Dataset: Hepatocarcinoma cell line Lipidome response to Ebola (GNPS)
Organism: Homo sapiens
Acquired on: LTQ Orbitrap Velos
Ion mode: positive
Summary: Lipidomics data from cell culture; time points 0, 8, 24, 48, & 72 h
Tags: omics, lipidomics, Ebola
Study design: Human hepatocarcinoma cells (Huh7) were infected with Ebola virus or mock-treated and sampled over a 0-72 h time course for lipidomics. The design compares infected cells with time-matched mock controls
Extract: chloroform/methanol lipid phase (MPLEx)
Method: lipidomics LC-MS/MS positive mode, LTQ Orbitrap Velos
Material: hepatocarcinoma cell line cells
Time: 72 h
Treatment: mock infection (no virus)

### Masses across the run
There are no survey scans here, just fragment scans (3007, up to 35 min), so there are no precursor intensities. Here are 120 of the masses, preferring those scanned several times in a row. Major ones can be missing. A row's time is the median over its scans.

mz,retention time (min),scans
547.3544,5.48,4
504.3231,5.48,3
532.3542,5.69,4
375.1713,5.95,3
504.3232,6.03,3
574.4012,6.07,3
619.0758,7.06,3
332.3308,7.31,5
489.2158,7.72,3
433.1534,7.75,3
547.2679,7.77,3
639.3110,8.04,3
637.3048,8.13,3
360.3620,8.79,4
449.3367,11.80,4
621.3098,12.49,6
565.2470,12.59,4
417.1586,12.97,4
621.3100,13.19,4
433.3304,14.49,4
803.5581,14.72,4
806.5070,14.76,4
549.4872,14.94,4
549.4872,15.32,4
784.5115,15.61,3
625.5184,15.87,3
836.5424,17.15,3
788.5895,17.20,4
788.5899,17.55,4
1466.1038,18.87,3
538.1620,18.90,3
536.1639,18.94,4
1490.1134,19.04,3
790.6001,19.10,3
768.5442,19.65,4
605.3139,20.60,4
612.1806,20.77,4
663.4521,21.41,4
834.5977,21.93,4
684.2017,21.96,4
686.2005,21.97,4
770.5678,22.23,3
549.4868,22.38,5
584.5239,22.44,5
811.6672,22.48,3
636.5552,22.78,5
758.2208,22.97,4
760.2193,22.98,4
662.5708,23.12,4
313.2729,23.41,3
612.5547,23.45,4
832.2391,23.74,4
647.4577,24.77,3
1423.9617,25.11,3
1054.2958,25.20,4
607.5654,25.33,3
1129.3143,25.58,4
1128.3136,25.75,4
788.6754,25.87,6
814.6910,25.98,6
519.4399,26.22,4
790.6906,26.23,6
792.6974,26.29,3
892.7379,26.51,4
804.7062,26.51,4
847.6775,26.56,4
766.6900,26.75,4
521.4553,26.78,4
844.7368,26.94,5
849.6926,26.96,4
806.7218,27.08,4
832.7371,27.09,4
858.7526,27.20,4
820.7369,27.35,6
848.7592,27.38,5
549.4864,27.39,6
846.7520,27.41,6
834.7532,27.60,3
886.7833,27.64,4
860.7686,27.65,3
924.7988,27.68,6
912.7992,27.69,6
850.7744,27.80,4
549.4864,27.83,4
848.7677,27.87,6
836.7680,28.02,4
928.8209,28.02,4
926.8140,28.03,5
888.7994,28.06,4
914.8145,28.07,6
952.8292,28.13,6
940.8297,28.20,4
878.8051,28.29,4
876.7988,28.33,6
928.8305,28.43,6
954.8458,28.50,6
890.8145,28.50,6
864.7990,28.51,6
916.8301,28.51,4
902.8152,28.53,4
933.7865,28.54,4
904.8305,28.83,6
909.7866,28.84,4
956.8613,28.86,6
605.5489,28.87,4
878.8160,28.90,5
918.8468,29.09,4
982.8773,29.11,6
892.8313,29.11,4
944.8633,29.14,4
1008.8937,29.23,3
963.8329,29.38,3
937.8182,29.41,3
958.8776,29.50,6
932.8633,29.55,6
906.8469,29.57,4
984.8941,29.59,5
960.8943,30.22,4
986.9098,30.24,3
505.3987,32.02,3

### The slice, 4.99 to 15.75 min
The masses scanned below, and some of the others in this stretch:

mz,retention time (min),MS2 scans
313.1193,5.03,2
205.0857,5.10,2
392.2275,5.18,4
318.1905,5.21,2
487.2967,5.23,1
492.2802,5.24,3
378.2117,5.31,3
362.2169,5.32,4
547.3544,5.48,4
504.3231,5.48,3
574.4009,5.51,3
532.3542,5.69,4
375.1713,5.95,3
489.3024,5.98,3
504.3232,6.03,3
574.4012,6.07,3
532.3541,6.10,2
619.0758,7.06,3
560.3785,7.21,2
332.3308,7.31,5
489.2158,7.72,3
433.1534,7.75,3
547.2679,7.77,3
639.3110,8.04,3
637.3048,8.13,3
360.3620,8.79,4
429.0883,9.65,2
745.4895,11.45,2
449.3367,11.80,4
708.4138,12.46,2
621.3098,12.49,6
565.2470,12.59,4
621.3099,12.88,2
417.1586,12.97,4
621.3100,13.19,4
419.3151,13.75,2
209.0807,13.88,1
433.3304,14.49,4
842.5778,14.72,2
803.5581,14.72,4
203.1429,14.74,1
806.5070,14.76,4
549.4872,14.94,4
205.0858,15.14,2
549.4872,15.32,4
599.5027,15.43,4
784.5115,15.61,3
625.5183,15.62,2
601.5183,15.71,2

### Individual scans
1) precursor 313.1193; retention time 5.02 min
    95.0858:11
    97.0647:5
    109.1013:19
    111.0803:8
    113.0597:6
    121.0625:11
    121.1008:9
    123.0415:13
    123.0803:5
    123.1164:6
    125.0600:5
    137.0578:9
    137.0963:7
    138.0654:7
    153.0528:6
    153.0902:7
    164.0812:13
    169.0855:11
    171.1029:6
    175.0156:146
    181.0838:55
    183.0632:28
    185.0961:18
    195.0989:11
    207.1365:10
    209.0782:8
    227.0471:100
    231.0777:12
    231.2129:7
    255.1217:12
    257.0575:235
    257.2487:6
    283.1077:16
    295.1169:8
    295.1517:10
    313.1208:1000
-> Neutral losses: C4H8 to 257.0575. Fragments with one fitting formula: 109.1013 C8H13+. Formula: undetermined. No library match.

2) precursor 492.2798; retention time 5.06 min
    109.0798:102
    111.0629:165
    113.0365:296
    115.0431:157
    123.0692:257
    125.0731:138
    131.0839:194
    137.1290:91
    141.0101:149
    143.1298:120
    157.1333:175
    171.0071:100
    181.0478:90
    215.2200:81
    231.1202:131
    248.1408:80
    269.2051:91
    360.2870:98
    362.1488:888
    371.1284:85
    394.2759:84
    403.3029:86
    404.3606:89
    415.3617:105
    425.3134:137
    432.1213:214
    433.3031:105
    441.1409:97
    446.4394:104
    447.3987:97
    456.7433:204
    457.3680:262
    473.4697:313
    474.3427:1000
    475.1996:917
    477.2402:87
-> Composition C23H42NO10+; not identified further. A better scan would help confirm this. Some main peaks are unassigned, so the spectrum may be mixed.

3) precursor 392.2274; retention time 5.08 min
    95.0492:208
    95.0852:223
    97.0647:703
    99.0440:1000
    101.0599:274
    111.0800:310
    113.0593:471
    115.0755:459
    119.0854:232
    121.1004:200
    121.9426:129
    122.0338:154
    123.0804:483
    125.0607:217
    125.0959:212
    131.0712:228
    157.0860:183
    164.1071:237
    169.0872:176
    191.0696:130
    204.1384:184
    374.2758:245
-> Tentative composition C18H34NO8+.
Annotated peaks:
  95.0492: C6H7O+
  95.0852: C7H11+
  97.0647: C6H9O+
  99.0440: C5H7O2+
  101.0599: C5H9O2+
  111.0800: C7H11O+
  113.0593: C6H9O2+
  115.0755: C6H11O2+
  119.0854: C9H11+
  121.1004: C9H13+
  123.0804: C8H11O+
  125.0607: C7H9O2+
  125.0959: C8H13O+
  131.0712: C6H11O3+
  157.0860: C8H13O3+
  164.1071: C10H14NO+
  191.0696: C11H11O3+
  204.1384: C13H18NO+

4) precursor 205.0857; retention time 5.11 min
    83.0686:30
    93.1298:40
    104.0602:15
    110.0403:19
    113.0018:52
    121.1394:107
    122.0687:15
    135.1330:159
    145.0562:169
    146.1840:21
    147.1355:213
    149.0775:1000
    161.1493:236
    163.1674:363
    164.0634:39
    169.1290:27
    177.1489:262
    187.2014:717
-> Tentative composition C12H13O3+. A better scan would help confirm this. Some main peaks are unassigned, so the spectrum may be mixed.

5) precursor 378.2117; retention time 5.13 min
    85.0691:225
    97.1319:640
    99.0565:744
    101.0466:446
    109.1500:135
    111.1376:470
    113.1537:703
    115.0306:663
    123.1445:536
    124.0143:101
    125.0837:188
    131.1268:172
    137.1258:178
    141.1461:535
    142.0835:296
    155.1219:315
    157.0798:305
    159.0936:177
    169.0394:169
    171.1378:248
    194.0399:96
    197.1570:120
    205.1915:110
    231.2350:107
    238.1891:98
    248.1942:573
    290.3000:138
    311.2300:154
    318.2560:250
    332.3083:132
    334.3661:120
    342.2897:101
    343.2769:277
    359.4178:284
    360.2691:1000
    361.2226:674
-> Fragments with one fitting formula: 171.1378 C10H19O2+. Formula: undetermined. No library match.

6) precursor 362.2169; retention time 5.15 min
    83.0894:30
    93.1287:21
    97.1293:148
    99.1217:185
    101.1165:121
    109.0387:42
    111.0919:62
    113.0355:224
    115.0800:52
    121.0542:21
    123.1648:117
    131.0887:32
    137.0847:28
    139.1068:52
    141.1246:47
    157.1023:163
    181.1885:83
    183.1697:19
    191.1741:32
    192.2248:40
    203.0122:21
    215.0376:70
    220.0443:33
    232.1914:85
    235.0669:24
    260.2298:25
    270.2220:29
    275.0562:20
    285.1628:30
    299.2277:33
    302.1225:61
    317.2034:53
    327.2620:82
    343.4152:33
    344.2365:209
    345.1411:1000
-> Composition C17H32NO7+; not identified further. A better scan would help confirm this. Some main peaks are unassigned, so the spectrum may be mixed.

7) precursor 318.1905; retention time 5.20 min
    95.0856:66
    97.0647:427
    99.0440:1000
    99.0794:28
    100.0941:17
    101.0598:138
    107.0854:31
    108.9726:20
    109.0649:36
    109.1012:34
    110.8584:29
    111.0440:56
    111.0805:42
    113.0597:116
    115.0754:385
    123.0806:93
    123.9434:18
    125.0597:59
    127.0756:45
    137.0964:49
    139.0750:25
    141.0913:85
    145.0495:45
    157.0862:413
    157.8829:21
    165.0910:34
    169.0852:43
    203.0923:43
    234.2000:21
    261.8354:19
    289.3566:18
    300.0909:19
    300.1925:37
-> Ion C15H28NO6+, likely [M+NH4]+ of C15H24O6; structure open.
Annotated peaks:
  95.0856: C7H11+
  97.0647: C6H9O+
  99.0440: C5H7O2+
  101.0598: C5H9O2+
  111.0440: C6H7O2+
  111.0805: C7H11O+
  113.0597: C6H9O2+
  115.0754: C6H11O2+
  123.0806: C8H11O+
  125.0597: C7H9O2+
  127.0756: C7H11O2+
  137.0964: C9H13O+
  141.0913: C8H13O2+
  145.0495: C6H9O4+
  157.0862: C8H13O3+
  169.0852: C9H13O3+
  203.0923: C9H15O5+
Candidates for C15H24O6 [M+NH4]+, with the chance of each:
  CC=COC1C(C2COC(C)(C)O2)OC2OC(C)(C)OC21 (0.11)
  something else (0.89)

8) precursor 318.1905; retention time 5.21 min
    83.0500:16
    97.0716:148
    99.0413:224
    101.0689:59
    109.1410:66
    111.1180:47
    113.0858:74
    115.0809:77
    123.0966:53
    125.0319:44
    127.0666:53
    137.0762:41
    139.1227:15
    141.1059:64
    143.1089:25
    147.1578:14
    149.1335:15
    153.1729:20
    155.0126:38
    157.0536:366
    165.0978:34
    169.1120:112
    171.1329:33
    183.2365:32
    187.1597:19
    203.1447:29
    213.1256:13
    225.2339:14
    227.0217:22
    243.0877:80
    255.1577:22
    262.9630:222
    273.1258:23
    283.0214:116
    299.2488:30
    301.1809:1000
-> Composition C15H28NO6+; not identified further. A better scan would help confirm this. Some main peaks are unassigned, so the spectrum may be mixed.

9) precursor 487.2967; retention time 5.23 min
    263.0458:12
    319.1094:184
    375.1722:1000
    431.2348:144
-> [M+H]+ of C29H43O4P; best candidate, uncertain: CC(C)(C)c1cc2c(c(C(C)(C)C)c1)OP(=O)(O)Oc1c(cc(C(C)(C)C)cc1C(C)(C)C)C2.
Annotated peaks:
  319.1094: C17H20O4P+
  375.1722: C21H28O4P+
  431.2348: C25H36O4P+ (loss of C4H8)
Candidates for C29H43O4P [M+H]+, with the chance of each:
  CC(C)(C)c1cc2c(c(C(C)(C)C)c1)OP(=O)(O)Oc1c(cc(C(C)(C)C)cc1C(C)(C)C)C2 (0.54)
  CC(C)(C)c1ccc2c(C(C)(C)C)c1Cc1c(C(C)(C)C)ccc(c1C(C)(C)C)OP(=O)(O)O2 (0.04)
  COP1(=O)Oc2c(cc(C(C)(C)C)cc2C(C)(C)C)-c2cc(C(C)(C)C)cc(C(C)(C)C)c2O1 (0.04)
  CC(C)(C)c1cc2c(c(C(C)(C)C)c1)Cc1c(cc(C(C)(C)C)cc1C(C)(C)C)OP(=O)(O)O2 (0.04)
  something else (0.34)

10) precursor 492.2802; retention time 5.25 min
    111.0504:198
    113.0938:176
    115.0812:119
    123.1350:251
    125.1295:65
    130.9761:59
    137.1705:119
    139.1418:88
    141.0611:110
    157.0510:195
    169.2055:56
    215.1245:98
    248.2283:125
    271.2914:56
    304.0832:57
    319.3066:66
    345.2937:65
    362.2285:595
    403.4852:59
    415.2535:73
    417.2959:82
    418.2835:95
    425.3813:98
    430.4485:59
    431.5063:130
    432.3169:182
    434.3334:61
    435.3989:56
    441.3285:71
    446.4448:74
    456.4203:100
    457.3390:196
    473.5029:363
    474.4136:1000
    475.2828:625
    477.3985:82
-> Composition C23H42NO10+; not identified further. A better scan would help confirm this. Some main peaks are unassigned, so the spectrum may be mixed.

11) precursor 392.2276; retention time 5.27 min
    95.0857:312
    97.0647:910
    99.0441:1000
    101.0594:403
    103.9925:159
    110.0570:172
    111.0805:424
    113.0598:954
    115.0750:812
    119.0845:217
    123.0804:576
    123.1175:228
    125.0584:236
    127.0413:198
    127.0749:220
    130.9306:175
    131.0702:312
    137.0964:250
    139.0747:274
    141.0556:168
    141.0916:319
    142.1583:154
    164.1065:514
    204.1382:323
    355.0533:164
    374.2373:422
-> Tentative formulas, best first: C18H34NO8+, score 0.71. Under C18H34NO8+: assigned ions: 204.1382 C13H18NO+, 164.1065 C10H14NO+, 141.0916 C8H13O2+, 141.0556 C7H9O3+, 139.0747 C8H11O2+, 137.0964 C9H13O+, 131.0702 C6H11O3+, 127.0749 C7H11O2+, 123.1175 C9H15+, 123.0804 C8H11O+, 115.0750 C6H11O2+, 113.0598 C6H9O2+, 111.0805 C7H11O+, 101.0594 C5H9O2+, 99.0441 C5H7O2+, 97.0647 C6H9O+, 95.0857 C7H11+. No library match.

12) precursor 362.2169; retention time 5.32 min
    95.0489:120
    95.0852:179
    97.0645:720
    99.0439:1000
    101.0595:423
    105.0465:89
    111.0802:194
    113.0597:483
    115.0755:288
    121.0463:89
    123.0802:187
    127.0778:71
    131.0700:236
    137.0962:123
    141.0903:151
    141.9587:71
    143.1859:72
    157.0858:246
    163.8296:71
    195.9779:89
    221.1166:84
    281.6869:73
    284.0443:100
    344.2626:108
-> Ion C17H32NO7+, likely [M+NH4]+ of C17H28O7; structure open.
Annotated peaks:
  95.0489: C6H7O+
  95.0852: C7H11+
  97.0645: C6H9O+
  99.0439: C5H7O2+
  101.0595: C5H9O2+
  111.0802: C7H11O+
  113.0597: C6H9O2+
  115.0755: C6H11O2+
  123.0802: C8H11O+
  131.0700: C6H11O3+
  137.0962: C9H13O+
  141.0903: C8H13O2+
  157.0858: C8H13O3+

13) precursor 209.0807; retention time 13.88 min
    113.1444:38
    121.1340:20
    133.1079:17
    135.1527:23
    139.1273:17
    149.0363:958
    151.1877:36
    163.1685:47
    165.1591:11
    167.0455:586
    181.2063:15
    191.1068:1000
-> Reads as siloxane background ion. A better scan would help confirm this.

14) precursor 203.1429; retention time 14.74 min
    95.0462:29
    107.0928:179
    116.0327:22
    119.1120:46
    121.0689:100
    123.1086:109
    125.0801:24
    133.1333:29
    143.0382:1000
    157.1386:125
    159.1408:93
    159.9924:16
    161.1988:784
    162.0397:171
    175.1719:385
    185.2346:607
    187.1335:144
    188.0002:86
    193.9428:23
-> Tentative composition C14H19O+. A better scan would help confirm this. Some main peaks are unassigned, so the spectrum may be mixed.

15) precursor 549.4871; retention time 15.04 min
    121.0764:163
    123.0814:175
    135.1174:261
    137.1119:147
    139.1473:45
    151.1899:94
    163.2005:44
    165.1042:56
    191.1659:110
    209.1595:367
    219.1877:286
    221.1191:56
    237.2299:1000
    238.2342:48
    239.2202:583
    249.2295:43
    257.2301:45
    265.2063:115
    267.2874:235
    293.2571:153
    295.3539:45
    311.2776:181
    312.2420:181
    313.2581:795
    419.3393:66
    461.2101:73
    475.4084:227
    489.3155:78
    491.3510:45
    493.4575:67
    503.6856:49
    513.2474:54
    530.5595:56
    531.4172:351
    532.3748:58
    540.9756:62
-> Fragments with one fitting formula: 135.1174 C10H15+, 121.0764 C7H9N2+. Formula: undetermined. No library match.

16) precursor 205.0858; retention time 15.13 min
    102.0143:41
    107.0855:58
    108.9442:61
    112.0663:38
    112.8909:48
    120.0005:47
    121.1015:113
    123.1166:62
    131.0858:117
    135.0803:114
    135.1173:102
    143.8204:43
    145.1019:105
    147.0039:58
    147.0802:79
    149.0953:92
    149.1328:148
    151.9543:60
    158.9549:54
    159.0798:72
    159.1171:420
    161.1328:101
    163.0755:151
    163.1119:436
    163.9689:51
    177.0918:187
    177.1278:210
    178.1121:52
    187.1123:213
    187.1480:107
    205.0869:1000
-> Tentative composition C12H13O3+. A better scan would help confirm this.

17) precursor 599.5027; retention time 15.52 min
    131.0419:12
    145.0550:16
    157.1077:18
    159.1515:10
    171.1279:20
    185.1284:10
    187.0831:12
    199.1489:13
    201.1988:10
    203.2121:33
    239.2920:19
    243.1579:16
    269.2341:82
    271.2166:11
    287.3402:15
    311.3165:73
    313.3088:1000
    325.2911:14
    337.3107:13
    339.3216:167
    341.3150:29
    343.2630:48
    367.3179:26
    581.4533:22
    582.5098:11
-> Tentative composition C39H67O4+.

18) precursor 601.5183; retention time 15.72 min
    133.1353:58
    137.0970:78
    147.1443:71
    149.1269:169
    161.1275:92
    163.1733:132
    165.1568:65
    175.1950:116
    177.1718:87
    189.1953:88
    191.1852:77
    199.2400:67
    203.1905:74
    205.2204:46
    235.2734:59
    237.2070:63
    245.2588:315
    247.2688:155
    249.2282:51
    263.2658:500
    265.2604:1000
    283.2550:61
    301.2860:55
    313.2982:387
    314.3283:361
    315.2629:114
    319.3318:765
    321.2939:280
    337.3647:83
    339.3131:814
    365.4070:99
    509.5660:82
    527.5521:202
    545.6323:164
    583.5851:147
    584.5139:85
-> Tentative composition C39H69O4+. A better scan would help confirm this.

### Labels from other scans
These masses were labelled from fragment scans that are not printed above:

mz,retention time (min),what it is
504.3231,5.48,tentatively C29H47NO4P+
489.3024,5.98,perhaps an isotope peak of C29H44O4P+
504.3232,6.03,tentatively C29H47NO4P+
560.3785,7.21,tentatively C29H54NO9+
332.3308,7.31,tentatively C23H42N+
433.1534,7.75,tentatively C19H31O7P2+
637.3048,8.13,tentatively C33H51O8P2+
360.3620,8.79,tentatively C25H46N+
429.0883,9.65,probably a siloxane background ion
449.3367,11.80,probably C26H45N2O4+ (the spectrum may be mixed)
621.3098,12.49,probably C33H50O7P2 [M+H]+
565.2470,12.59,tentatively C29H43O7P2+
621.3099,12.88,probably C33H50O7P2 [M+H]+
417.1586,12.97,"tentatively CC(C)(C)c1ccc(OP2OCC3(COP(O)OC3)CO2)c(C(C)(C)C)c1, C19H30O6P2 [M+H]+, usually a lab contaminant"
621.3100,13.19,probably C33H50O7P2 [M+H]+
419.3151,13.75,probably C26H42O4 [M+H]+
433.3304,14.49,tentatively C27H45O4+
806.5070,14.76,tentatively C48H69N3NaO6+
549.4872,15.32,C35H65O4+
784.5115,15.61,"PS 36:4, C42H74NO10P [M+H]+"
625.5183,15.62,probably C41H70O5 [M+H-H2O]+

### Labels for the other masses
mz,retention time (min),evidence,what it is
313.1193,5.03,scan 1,unlabelled
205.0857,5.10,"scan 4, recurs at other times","tentatively C12H13O3+ (the spectrum may be mixed) (perhaps background, or a peak's tail)"
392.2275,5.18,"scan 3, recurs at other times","tentatively C18H34NO8+ (perhaps background, or a peak's tail)"
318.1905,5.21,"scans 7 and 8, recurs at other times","probably C15H24O6 [M+NH4]+ (perhaps background, or a peak's tail)"
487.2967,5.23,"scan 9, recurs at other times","tentatively CC(C)(C)c1cc2c(c(C(C)(C)C)c1)OP(=O)(O)Oc1c(cc(C(C)(C)C)cc1C(C)(C)C)C2, C29H43O4P [M+H]+, usually a lab contaminant (perhaps background, or a peak's tail)"
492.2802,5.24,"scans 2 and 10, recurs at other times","probably C23H42NO10+ (the spectrum may be mixed) (perhaps background, or a peak's tail)"
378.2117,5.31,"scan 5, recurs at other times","unlabelled (perhaps background, or a peak's tail)"
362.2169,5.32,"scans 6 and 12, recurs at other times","probably C17H28O7 [M+NH4]+ (perhaps background, or a peak's tail)"
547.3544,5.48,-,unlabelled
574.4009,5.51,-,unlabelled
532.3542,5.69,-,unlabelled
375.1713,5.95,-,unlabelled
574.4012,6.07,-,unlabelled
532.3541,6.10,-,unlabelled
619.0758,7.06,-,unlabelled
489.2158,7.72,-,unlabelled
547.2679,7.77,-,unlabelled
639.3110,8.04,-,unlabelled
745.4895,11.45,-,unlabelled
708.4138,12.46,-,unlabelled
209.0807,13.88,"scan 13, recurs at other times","probably a siloxane background ion (perhaps background, or a peak's tail)"
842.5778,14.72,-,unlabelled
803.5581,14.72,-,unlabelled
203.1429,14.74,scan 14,tentatively C14H19O+ (the spectrum may be mixed)
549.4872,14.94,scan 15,unlabelled
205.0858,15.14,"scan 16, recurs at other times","tentatively C12H13O3+ (perhaps background, or a peak's tail)"
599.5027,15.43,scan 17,tentatively C39H67O4+
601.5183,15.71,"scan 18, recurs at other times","tentatively C39H69O4+ (perhaps background, or a peak's tail)"